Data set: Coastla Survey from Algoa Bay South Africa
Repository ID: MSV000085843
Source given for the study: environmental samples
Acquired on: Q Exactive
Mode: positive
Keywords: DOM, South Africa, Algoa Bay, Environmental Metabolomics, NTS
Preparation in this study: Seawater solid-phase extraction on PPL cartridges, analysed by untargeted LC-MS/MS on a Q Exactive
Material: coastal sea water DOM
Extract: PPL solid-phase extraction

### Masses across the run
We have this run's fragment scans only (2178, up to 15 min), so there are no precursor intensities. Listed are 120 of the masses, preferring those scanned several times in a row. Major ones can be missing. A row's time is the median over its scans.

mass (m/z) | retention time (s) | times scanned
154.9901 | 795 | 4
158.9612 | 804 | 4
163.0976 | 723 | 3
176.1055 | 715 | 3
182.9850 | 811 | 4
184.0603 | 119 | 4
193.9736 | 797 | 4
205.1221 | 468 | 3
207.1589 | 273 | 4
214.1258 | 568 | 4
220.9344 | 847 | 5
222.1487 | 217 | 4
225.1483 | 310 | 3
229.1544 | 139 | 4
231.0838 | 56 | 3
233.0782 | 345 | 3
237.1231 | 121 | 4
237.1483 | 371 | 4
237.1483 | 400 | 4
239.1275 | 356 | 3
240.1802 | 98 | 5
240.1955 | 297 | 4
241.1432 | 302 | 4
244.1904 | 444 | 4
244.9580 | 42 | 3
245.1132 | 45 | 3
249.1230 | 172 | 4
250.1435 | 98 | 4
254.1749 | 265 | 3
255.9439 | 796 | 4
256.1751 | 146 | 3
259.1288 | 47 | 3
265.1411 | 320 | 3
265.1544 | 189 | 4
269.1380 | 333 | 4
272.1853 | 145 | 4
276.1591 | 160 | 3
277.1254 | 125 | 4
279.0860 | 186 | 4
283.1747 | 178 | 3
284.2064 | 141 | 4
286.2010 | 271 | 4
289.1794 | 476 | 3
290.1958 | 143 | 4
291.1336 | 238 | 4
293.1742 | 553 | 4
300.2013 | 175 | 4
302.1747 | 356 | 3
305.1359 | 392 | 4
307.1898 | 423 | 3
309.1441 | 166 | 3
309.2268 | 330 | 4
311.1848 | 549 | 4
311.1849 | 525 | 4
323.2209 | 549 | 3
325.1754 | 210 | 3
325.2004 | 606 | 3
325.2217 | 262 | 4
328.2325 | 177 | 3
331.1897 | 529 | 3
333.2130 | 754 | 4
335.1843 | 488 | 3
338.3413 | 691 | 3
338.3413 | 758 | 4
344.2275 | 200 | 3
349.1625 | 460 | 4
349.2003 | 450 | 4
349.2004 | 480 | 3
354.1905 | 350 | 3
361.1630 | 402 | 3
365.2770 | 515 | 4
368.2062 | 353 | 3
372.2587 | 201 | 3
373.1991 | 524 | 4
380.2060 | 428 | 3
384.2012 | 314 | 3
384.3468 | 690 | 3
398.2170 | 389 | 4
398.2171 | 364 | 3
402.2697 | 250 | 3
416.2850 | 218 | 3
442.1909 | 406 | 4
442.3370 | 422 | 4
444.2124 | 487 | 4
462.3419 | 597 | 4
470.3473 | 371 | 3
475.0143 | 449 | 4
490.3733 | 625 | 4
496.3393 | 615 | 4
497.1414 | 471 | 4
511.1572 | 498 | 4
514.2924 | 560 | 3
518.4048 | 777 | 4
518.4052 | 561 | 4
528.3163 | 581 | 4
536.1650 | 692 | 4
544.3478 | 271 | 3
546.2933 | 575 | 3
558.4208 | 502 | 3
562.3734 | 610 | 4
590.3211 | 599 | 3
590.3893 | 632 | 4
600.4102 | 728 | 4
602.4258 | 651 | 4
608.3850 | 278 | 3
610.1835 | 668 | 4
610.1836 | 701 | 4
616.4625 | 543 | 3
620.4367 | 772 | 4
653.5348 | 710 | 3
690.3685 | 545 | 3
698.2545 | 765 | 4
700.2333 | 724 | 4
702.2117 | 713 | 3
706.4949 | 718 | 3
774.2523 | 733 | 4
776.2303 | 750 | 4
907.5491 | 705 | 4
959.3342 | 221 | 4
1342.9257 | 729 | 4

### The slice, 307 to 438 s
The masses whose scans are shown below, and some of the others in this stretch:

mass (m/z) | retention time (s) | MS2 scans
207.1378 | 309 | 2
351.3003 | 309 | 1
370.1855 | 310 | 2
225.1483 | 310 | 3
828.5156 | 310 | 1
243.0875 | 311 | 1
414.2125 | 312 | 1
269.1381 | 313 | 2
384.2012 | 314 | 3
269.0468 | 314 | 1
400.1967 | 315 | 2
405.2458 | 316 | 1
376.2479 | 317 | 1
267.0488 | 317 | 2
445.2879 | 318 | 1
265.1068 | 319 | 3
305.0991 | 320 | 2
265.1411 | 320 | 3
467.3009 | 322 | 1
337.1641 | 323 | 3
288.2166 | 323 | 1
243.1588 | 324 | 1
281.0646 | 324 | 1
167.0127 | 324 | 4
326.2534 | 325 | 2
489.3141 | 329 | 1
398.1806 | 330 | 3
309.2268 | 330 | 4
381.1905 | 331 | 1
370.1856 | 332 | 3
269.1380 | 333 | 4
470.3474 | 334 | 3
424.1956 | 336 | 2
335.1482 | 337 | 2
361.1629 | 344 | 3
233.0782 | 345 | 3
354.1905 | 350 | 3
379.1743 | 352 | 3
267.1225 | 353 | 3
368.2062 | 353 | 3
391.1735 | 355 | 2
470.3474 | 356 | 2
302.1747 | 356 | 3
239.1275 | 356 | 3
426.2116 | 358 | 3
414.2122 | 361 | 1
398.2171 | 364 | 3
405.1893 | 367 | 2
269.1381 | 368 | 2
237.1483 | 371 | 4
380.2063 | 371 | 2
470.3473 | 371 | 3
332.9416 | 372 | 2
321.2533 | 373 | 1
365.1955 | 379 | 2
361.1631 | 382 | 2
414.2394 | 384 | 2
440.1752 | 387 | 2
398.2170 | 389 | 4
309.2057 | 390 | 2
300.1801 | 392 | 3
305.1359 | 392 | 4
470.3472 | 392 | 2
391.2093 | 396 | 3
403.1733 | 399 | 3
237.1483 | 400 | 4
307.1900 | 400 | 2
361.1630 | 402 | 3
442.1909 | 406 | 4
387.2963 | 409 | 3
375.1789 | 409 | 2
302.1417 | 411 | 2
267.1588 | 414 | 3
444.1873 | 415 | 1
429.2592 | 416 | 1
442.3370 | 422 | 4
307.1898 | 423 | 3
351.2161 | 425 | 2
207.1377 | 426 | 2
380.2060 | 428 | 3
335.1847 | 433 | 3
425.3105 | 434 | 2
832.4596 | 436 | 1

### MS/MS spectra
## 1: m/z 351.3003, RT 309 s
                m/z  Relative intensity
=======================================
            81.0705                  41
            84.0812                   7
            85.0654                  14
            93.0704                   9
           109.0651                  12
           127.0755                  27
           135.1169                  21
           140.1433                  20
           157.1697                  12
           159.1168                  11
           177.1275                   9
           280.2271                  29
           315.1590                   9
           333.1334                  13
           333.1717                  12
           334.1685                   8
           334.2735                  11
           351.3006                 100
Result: Formula only (level 4): C21H38N2O2, [M+H]+.
Assigned peaks:
- 351.3006 precursor
- 280.2271 C17H30NO2+ (loss of C4H9N)
- 177.1275 C12H17O+ (loss of C9H22N2O)
- 159.1168 C12H15+
- 157.1697 C9H21N2+ (loss of C12H18O2)
- 140.1433 C9H18N+
- 135.1169 C10H15+
- 127.0755 C7H11O2+
- 109.0651 C7H9O+
- 93.0704 C7H9+
- 85.0654 C5H9O+
- 84.0812 C5H10N+
- 81.0705 C6H9+

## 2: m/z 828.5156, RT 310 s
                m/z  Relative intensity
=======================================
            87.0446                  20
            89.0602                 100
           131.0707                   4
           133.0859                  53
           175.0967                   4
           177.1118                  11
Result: Likely OCCOCCOCCOCCOCCOCCOCCOCCOCCOCCOCCOCCOCCOCCOCCOCCOCCOCCO (C36H74O19, [M+NH4]+). Confidence 0.70.
Candidates for C36H74O19 [M+NH4]+, with the chance of each:
- OCCOCCOCCOCCOCCOCCOCCOCCOCCOCCOCCOCCOCCOCCOCCOCCOCCOCCO (0.70)
- other (0.30)
Assigned peaks:
- 177.1118 C8H17O4+
- 133.0859 C6H13O3+
- 89.0602 C4H9O2+
- 87.0446 C4H7O2+

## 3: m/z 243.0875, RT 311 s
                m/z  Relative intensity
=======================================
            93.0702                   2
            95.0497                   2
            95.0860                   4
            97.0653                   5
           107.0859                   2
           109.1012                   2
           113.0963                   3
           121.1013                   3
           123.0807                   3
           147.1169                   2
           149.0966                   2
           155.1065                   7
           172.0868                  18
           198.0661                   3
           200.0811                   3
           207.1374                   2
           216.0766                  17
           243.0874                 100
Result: [M+H]+ of C12H10N4O2; probably lumichrome, Cc1cc2nc3[nH]c(=O)[nH]c(=O)c3nc2cc1C or a near isomer. Confidence 0.85.
Assigned peaks:
- 243.0874 precursor
- 216.0766 C11H10N3O2+ (loss of HCN)
- 198.0661 C11H8N3O+ (loss of CH3NO)
- 172.0868 C10H10N3+ (loss of C2HNO2)
- 95.0497 C6H7O+ (loss of C6H4N4O)

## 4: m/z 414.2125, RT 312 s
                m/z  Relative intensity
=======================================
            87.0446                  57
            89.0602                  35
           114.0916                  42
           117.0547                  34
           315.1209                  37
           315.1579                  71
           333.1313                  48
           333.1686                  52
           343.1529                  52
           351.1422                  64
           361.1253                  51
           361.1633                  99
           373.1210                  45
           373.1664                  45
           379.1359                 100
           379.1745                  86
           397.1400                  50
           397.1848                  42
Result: The ion is C20H32NO8+. This scan alone may not settle the call.

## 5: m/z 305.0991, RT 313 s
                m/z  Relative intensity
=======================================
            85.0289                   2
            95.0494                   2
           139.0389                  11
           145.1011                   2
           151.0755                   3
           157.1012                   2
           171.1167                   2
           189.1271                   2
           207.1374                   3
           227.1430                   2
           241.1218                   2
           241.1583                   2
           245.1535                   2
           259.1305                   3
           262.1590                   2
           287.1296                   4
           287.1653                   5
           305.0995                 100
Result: Best ion formula, uncertain: C14H18NaO6+. This scan alone may not settle the call. Confidence 0.80.
Assigned peaks:
- 305.0995 precursor
- 157.1012 C12H13+ (loss of C2H5NaO6)
- 151.0755 C9H11O2+ (loss of C5H7NaO4)
- 145.1011 C11H13+ (loss of C3H5NaO6)
- 139.0389 C7H7O3+ (loss of C7H11NaO3)
- 95.0494 C6H7O+
- 85.0289 C4H5O2+

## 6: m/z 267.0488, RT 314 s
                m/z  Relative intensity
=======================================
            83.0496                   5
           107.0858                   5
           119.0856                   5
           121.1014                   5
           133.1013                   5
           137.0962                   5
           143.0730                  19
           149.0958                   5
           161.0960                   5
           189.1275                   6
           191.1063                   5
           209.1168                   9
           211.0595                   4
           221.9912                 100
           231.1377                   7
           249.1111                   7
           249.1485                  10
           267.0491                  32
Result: C12H16BrN2+; most likely C12H15BrN2 as [M+H]+. No structure assigned. Confidence 0.94. Likely class: Indoles and derivatives.
Assigned peaks:
- 267.0491 precursor
- 221.9912 C10H9BrN+ (loss of C2H7N)
- 143.0730 C10H9N+•
- 133.1013 C10H13+ (loss of C2H3BrN2)
- 121.1014 C9H13+ (loss of C3H3BrN2)
- 119.0856 C9H11+ (loss of C3H5BrN2)
- 107.0858 C8H11+ (loss of C4H5BrN2)

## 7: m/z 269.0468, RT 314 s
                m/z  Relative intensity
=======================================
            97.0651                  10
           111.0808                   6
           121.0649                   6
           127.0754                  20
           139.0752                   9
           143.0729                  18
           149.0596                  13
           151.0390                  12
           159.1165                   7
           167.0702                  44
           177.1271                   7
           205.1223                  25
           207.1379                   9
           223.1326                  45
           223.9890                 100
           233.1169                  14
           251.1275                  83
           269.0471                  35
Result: Best ion formula, uncertain: C12H16BrN2+. What was isolated is the M+2 isotope of that ion.

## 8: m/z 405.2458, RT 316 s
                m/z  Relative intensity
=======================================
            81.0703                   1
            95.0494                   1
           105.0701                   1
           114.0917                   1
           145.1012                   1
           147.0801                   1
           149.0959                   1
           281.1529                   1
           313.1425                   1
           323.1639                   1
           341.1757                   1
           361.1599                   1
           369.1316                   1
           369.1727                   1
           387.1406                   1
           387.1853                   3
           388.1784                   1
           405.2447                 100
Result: Best ion formula, uncertain: C18H38NaO8+. Another ion of the same compound would help confirm this.

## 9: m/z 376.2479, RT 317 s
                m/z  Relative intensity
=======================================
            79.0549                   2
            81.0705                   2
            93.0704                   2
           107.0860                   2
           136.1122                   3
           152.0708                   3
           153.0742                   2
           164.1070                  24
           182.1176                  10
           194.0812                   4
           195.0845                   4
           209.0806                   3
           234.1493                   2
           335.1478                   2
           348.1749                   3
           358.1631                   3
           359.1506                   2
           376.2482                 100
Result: C22H34NO4+; most likely C22H33NO4 as [M+H]+. No structure assigned. Confidence 0.71.
Assigned peaks:
- 376.2482 precursor
- 234.1493 C14H20NO2+ (loss of C8H14O2)
- 209.0806 C11H13O4+ (loss of C11H21N)
- 194.0812 C10H12NO3+ (loss of C12H22O)
- 182.1176 C10H16NO2+ (loss of C12H18O2)
- 164.1070 C10H14NO+
- 152.0708 C8H10NO2+
- 136.1122 C9H14N+
- 107.0860 C8H11+
- 93.0704 C7H9+
- 81.0705 C6H9+
- 79.0549 C6H7+

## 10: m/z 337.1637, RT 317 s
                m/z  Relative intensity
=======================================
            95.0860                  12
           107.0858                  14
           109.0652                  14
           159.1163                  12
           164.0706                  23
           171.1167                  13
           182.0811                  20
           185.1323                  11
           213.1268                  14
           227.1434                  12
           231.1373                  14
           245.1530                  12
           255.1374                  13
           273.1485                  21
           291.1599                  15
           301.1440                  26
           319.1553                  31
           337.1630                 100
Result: Mass differences fit H2O to 319.1553, 2 H2O to 301.1440, CH2O2 to 291.1599, CH2O2 + H2O to 273.1485. Fragments with one fitting formula: 171.1167 C13H15+, 109.0652 C7H9O+, 107.0858 C8H11+, 95.0860 C7H11+. No formula scored well. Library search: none.

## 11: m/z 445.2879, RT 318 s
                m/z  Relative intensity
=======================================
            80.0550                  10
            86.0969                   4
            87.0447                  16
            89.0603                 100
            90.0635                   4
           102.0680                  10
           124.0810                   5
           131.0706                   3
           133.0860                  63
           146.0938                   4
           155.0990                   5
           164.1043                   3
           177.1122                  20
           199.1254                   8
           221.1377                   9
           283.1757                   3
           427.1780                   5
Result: Fragments with one fitting formula: 133.0860 C6H13O3+, 89.0603 C4H9O2+, 87.0447 C4H7O2+. Often a marker: 133.0860 (polyethylene glycol unit), 89.0603 (polyethylene glycol unit); isomers are possible. No formula scored well. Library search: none.

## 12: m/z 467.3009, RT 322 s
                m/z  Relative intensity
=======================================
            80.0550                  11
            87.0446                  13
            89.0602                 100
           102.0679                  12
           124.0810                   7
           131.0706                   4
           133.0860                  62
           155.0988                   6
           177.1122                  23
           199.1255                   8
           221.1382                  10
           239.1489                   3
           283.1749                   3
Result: Fragments with one fitting formula: 133.0860 C6H13O3+, 89.0602 C4H9O2+, 87.0446 C4H7O2+. Often a marker: 133.0860 (polyethylene glycol unit), 89.0602 (polyethylene glycol unit); isomers are possible. Formula candidates: C26H43O7+ 0.23. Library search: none.

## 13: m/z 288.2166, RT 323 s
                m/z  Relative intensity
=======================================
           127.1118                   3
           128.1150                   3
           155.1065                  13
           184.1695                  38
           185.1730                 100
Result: Best ion formula, uncertain: C15H30NO4+.

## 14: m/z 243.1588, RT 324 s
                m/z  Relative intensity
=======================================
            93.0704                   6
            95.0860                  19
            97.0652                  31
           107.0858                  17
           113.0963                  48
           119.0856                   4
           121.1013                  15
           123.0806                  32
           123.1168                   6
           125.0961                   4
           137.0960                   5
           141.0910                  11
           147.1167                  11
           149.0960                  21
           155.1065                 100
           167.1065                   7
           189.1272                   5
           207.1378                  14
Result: C13H23O4+; most likely C13H22O4 as [M+H]+. No structure assigned. Confidence 0.94.
Assigned peaks:
- 207.1378 C13H19O2+ (loss of 2 H2O)
- 189.1272 C13H17O+ (loss of 3 H2O)
- 167.1065 C10H15O2+ (loss of C3H8O2)
- 155.1065 C9H15O2+ (loss of C4H8O2)
- 149.0960 C10H13O+
- 147.1167 C11H15+
- 141.0910 C8H13O2+ (loss of C5H10O2)
- 137.0960 C9H13O+ (loss of C4H10O3)
- 125.0961 C8H13O+ (loss of C5H10O3)
- 123.1168 C9H15+ (loss of C4H8O4)
- 123.0806 C8H11O+ (loss of C5H12O3)
- 121.1013 C9H13+ (loss of C4H10O4)
- 119.0856 C9H11+
- 113.0963 C7H13O+ (loss of C6H10O3)
- 107.0858 C8H11+ (loss of C5H12O4)
- 97.0652 C6H9O+ (loss of C7H14O3)
- 95.0860 C7H11+ (loss of C6H12O4)
- 93.0704 C7H9+ (loss of C6H14O4)

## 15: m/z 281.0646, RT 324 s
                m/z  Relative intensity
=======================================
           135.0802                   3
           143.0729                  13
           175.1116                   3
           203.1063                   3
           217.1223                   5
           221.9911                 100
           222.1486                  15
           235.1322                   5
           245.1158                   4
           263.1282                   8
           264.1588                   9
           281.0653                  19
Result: The ion is C13H18BrN2+. Confidence 0.93.
Assigned peaks:
- 281.0653 precursor
- 221.9911 C10H9BrN+ (loss of C3H9N)
- 143.0729 C10H9N+•

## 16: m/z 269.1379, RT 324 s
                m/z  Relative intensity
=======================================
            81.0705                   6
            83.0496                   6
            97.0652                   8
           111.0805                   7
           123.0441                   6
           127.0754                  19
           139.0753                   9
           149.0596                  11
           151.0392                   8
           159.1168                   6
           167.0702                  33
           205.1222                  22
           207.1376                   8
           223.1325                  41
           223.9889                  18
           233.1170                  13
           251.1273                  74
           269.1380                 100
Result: C14H21O5+; most likely C14H20O5 as [M+H]+. No structure assigned. Confidence 0.86.
Assigned peaks:
- 269.1380 precursor
- 233.1170 C14H17O3+ (loss of 2 H2O)
- 223.1325 C13H19O3+ (loss of CH2O2)
- 207.1376 C13H19O2+ (loss of CH2O3)
- 205.1222 C13H17O2+ (loss of CH2O2 + H2O)
- 167.0702 C9H11O3+ (loss of C5H10O2)
- 159.1168 C12H15+ (loss of C2H6O5)
- 151.0392 C8H7O3+ (loss of C6H14O2)
- 149.0596 C9H9O2+ (loss of C5H12O3)
- 139.0753 C8H11O2+ (loss of C6H10O3)
- 127.0754 C7H11O2+ (loss of C7H10O3)
- 123.0441 C7H7O2+ (loss of C7H14O3)
- 111.0805 C7H11O+ (loss of C7H10O4)
- 97.0652 C6H9O+ (loss of C8H12O4)
- 83.0496 C5H7O+ (loss of C9H14O4)
- 81.0705 C6H9+ (loss of C8H12O5)

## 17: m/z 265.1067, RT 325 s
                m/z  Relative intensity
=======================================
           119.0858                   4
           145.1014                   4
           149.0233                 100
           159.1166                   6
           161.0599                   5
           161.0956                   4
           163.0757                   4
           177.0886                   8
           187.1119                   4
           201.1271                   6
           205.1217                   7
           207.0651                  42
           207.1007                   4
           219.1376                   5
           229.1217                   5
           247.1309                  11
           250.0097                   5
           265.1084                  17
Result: C14H17O5+; most likely C14H16O5 as [M+H]+. No structure assigned. Confidence 0.87.
Assigned peaks:
- 265.1084 precursor
- 207.0651 C11H11O4+ (loss of C3H6O)
- 163.0757 C10H11O2+ (loss of C4H6O3)
- 161.0599 C10H9O2+ (loss of C4H8O3)
- 159.1166 C12H15+ (loss of C2H2O5)
- 149.0233 C8H5O3+ (loss of C6H12O2)
- 145.1014 C11H13+ (loss of C3H4O5)

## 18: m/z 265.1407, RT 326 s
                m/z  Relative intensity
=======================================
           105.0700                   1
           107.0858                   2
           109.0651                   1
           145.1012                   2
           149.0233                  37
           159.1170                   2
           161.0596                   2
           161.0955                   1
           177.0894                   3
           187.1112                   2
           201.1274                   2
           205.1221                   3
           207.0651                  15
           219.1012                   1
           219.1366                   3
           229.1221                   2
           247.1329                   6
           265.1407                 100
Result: Appears at about the same time as scan 14, and the two masses fit one molecule, C13H22O4, as [M+H]+ there and [M+Na]+ here. That would make the ion C13H22NaO4+.

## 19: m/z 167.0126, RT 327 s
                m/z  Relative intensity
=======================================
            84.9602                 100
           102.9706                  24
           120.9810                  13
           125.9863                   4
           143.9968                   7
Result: Reads as inorganic or metal-containing ion. Confidence 0.80.

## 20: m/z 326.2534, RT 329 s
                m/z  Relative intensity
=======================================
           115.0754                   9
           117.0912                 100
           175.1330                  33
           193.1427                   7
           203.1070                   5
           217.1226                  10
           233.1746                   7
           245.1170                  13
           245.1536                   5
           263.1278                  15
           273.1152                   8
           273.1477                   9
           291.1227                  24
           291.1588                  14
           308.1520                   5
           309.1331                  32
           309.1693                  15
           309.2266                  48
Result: C15H36NO6+; most likely C15H32O6 as [M+NH4]+. No structure assigned.

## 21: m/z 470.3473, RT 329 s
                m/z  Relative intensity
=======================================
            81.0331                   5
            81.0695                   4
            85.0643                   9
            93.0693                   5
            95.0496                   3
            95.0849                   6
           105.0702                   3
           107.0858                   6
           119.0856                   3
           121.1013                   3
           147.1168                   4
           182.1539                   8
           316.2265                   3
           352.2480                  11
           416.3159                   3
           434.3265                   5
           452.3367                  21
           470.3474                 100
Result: Tentatively CCCCC(O)C(O)C=CC=C(CCCCC1NC(C)CCCC1CC(=O)O)CC(O)CO or a related isomer (C26H47NO6, [M+H]+). Confidence 0.51.
Candidates for C26H47NO6 [M+H]+, with the chance of each:
- CCCCC(O)C(O)C=CC=C(CCCCC1NC(C)CCCC1CC(=O)O)CC(O)CO (0.34)
- other (0.66)
Assigned peaks:
- 470.3474 precursor
- 452.3367 C26H46NO5+ (loss of H2O)
- 434.3265 C26H44NO4+ (loss of 2 H2O)
- 416.3159 C26H42NO3+ (loss of 3 H2O)
- 352.2480 C20H34NO4+ (loss of C6H14O2)
- 182.1539 C11H20NO+
- 147.1168 C11H15+
- 121.1013 C9H13+
- 119.0856 C9H11+
- 107.0858 C8H11+
- 105.0702 C8H9+
- 95.0849 C7H11+
- 95.0496 C6H7O+
- 93.0693 C7H9+
- 85.0643 C5H9O+
- 81.0695 C6H9+
- 81.0331 C5H5O+

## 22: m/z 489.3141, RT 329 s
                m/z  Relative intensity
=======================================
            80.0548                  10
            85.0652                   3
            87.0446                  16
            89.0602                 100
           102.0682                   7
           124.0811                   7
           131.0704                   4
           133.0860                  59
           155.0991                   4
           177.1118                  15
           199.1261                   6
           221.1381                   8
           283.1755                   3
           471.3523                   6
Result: Fragments with one fitting formula: 133.0860 C6H13O3+, 89.0602 C4H9O2+, 87.0446 C4H7O2+. Often a marker: 133.0860 (polyethylene glycol unit), 89.0602 (polyethylene glycol unit); isomers are possible. No formula scored well. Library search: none.

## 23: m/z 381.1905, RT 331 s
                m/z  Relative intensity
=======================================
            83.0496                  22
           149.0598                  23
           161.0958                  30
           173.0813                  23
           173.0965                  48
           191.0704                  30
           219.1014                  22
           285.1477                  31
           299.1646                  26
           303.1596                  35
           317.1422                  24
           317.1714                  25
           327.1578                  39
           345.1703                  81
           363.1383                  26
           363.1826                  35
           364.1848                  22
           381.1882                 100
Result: Mass differences fit 2 H2O to 345.1703. Fragments with one fitting formula: 173.0813 C8H13O4+, 83.0496 C5H7O+. No formula scored well. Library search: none.

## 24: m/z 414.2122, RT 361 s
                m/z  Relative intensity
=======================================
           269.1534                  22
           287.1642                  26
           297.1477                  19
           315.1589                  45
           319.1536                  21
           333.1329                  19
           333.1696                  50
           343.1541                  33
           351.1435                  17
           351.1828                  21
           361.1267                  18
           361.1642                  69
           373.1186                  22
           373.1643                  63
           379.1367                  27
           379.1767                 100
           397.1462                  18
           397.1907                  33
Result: C20H32NO8+; most likely C20H28O8 as [M+NH4]+. No structure assigned. Confidence 0.89.
Assigned peaks:
- 379.1767 C20H27O7+ (loss of H2O + NH3)
- 361.1642 C20H25O6+ (loss of 2 H2O + NH3)
- 351.1435 C18H23O7+
- 343.1541 C20H23O5+
- 333.1696 C19H25O5+
- 333.1329 C18H21O6+
- 315.1589 C19H23O4+
- 287.1642 C18H23O3+
- 269.1534 C18H21O2+

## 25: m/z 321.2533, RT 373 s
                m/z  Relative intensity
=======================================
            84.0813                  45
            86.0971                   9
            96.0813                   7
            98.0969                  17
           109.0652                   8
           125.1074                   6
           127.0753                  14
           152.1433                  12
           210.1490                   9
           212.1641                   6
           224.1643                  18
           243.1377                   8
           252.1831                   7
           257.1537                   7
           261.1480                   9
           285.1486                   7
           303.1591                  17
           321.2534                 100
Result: Fragments with one fitting formula: 152.1433 C10H18N+, 127.0753 C7H11O2+, 125.1074 C7H13N2+, 109.0652 C7H9O+, 98.0969 C6H12N+, 96.0813 C6H10N+, 86.0971 C5H12N+, 84.0813 C5H10N+. Often a marker: 86.0971 (leucine or isoleucine immonium), 84.0813 (lysine or pipecolate immonium); isomers are possible. Formula candidates: C19H33N2O2+ 0.47. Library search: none.

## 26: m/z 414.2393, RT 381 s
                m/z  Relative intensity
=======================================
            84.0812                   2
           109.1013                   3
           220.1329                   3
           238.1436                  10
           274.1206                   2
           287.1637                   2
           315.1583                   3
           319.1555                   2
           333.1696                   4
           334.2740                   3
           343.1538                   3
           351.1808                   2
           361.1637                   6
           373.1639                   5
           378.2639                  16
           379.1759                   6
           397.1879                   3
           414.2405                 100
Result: Mass differences fit HCl to 378.2639, HPO3 to 334.2740. Fragments with one fitting formula: 109.1013 C8H13+, 84.0812 C5H10N+. No formula scored well. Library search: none.

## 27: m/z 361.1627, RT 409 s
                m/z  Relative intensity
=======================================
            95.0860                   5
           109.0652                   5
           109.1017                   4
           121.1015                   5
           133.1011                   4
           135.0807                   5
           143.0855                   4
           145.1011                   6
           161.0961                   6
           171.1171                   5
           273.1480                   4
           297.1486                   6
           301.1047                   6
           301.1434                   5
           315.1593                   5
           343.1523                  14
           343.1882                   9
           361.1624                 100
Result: Mass differences fit H2O to 343.1523, CH2O2 to 315.1593, C2H4O2 to 301.1434, CH2O2 + H2O to 297.1486. Fragments with one fitting formula: 171.1171 C13H15+, 145.1011 C11H13+, 143.0855 C11H11+, 135.0807 C9H11O+, 133.1011 C10H13+, 121.1015 C9H13+, 109.1017 C8H13+, 109.0652 C7H9O+, 95.0860 C7H11+. No formula scored well. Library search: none.

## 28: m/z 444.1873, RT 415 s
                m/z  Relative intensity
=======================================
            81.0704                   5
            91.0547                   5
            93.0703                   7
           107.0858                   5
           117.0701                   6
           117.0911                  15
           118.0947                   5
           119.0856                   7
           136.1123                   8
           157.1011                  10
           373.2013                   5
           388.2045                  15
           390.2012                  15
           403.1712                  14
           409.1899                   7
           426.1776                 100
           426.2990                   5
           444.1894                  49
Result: Mass differences fit H2O to 426.1776. Fragments with one fitting formula: 157.1011 C12H13+, 136.1123 C9H14N+, 119.0856 C9H11+, 117.0911 C6H13O2+, 117.0701 C9H9+, 107.0858 C8H11+, 93.0703 C7H9+, 91.0547 C7H7+. Formula candidates: C20H30NO10+ 0.37. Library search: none.

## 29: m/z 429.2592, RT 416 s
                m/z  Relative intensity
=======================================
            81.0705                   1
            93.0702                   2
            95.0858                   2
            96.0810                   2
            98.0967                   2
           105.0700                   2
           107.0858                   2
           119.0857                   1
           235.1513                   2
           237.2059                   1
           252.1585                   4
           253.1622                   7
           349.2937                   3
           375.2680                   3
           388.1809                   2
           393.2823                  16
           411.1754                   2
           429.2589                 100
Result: Mass differences fit HPO3 to 349.2937. Fragments with one fitting formula: 119.0857 C9H11+, 107.0858 C8H11+, 105.0700 C8H9+, 98.0967 C6H12N+, 96.0810 C6H10N+, 95.0858 C7H11+, 93.0702 C7H9+, 81.0705 C6H9+. No formula scored well. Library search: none.

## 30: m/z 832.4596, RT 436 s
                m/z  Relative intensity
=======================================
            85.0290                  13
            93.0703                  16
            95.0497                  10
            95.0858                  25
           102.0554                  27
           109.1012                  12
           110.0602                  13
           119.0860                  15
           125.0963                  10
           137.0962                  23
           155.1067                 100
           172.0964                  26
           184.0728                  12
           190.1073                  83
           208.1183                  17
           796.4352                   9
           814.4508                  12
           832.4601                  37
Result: Mass differences fit H2O to 814.4508. Fragments with one fitting formula: 155.1067 C9H15O2+, 137.0962 C9H13O+, 125.0963 C8H13O+, 119.0860 C9H11+, 110.0602 C6H8NO+, 109.1012 C8H13+, 102.0554 C4H8NO2+, 95.0858 C7H11+, 95.0497 C6H7O+, 93.0703 C7H9+, 85.0290 C4H5O2+. No formula scored well. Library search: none.

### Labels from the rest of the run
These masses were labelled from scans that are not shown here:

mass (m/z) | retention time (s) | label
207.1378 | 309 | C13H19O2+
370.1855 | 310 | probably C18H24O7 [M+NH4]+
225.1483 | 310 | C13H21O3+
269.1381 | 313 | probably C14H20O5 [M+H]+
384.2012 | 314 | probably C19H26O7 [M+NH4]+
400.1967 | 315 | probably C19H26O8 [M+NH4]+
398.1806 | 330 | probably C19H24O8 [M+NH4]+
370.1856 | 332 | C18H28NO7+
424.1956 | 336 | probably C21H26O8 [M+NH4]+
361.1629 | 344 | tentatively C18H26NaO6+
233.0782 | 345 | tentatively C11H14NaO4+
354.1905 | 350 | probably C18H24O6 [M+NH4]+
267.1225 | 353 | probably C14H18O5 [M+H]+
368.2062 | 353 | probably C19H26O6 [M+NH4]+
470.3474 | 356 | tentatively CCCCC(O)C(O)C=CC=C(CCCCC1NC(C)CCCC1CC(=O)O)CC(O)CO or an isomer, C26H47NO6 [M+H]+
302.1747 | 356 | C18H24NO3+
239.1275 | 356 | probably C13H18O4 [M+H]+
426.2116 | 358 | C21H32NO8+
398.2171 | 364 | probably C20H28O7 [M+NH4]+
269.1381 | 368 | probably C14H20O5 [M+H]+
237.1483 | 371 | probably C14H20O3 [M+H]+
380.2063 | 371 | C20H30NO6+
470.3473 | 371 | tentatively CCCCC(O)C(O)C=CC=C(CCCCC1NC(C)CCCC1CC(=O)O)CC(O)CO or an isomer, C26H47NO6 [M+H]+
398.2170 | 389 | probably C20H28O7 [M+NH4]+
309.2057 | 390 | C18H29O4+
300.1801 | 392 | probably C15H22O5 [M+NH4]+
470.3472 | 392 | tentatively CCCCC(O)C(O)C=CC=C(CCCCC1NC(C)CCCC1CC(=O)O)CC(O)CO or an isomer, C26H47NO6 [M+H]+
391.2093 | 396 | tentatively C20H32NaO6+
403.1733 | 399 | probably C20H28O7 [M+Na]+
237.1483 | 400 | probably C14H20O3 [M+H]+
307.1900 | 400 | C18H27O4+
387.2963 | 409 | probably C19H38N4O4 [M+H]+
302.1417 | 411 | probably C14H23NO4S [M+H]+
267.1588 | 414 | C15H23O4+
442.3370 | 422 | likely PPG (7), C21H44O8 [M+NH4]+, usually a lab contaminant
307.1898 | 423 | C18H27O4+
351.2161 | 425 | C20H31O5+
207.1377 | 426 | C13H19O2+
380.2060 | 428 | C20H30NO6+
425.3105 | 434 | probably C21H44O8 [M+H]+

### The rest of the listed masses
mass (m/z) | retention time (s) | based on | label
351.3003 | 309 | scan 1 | probably C21H38N2O2 [M+H]+
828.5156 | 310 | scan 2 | likely OCCOCCOCCOCCOCCOCCOCCOCCOCCOCCOCCOCCOCCOCCOCCOCCOCCOCCO, C36H74O19 [M+NH4]+, usually a lab contaminant
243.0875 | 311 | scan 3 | likely lumichrome or an isomer, C12H10N4O2 [M+H]+
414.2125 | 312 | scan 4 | probably C20H32NO8+
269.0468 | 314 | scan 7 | perhaps an isotope peak of C12H16BrN2+
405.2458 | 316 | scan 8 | tentatively C18H38NaO8+
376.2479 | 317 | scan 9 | probably C22H33NO4 [M+H]+
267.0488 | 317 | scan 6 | probably C12H15BrN2 [M+H]+
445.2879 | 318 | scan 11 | unknown
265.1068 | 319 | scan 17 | probably C14H16O5 [M+H]+
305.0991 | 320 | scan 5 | tentatively C14H18NaO6+
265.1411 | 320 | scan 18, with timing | probably [M+Na]+ of the molecule that gives 243.1588 (C13H22O4)
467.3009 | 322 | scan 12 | unknown
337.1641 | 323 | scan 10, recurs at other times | unknown (perhaps background, or a peak's tail)
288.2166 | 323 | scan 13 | tentatively C15H30NO4+
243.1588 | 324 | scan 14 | probably C13H22O4 [M+H]+
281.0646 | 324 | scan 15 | C13H18BrN2+
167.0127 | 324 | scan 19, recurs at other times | probably an inorganic or metal-containing ion (perhaps background, or a peak's tail)
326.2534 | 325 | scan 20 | probably C15H32O6 [M+NH4]+
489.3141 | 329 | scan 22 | unknown
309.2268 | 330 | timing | probably [M+H]+ of the molecule that gives 326.2534 (C15H32O6)
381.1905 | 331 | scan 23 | unknown
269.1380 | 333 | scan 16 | probably C14H20O5 [M+H]+
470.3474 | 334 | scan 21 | tentatively CCCCC(O)C(O)C=CC=C(CCCCC1NC(C)CCCC1CC(=O)O)CC(O)CO or an isomer, C26H47NO6 [M+H]+
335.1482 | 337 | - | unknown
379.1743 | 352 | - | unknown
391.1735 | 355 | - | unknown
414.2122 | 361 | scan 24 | probably C20H28O8 [M+NH4]+
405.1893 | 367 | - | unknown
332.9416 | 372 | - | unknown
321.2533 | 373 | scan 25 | unknown
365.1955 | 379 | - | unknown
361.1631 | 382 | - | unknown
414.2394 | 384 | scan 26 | unknown
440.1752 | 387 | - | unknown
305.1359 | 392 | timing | probably [M+Na]+ of the molecule that gives 300.1801 (C15H22O5)
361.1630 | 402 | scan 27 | unknown
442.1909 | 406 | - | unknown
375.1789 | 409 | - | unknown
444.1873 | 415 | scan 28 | unknown
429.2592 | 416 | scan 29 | unknown
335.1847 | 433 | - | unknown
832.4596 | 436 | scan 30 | unknown

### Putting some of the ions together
- At 324 s, 2 masses probably come from one molecule, C13H22O4: 243.1588 [M+H]+ and 265.1411 [M+Na]+.
- At 325 s, 2 masses probably come from one molecule, C15H32O6: 326.2534 [M+NH4]+ and 309.2268 [M+H]+.
- At 392 s, 2 masses probably come from one molecule, C15H22O5: 300.1801 [M+NH4]+ and 305.1359 [M+Na]+.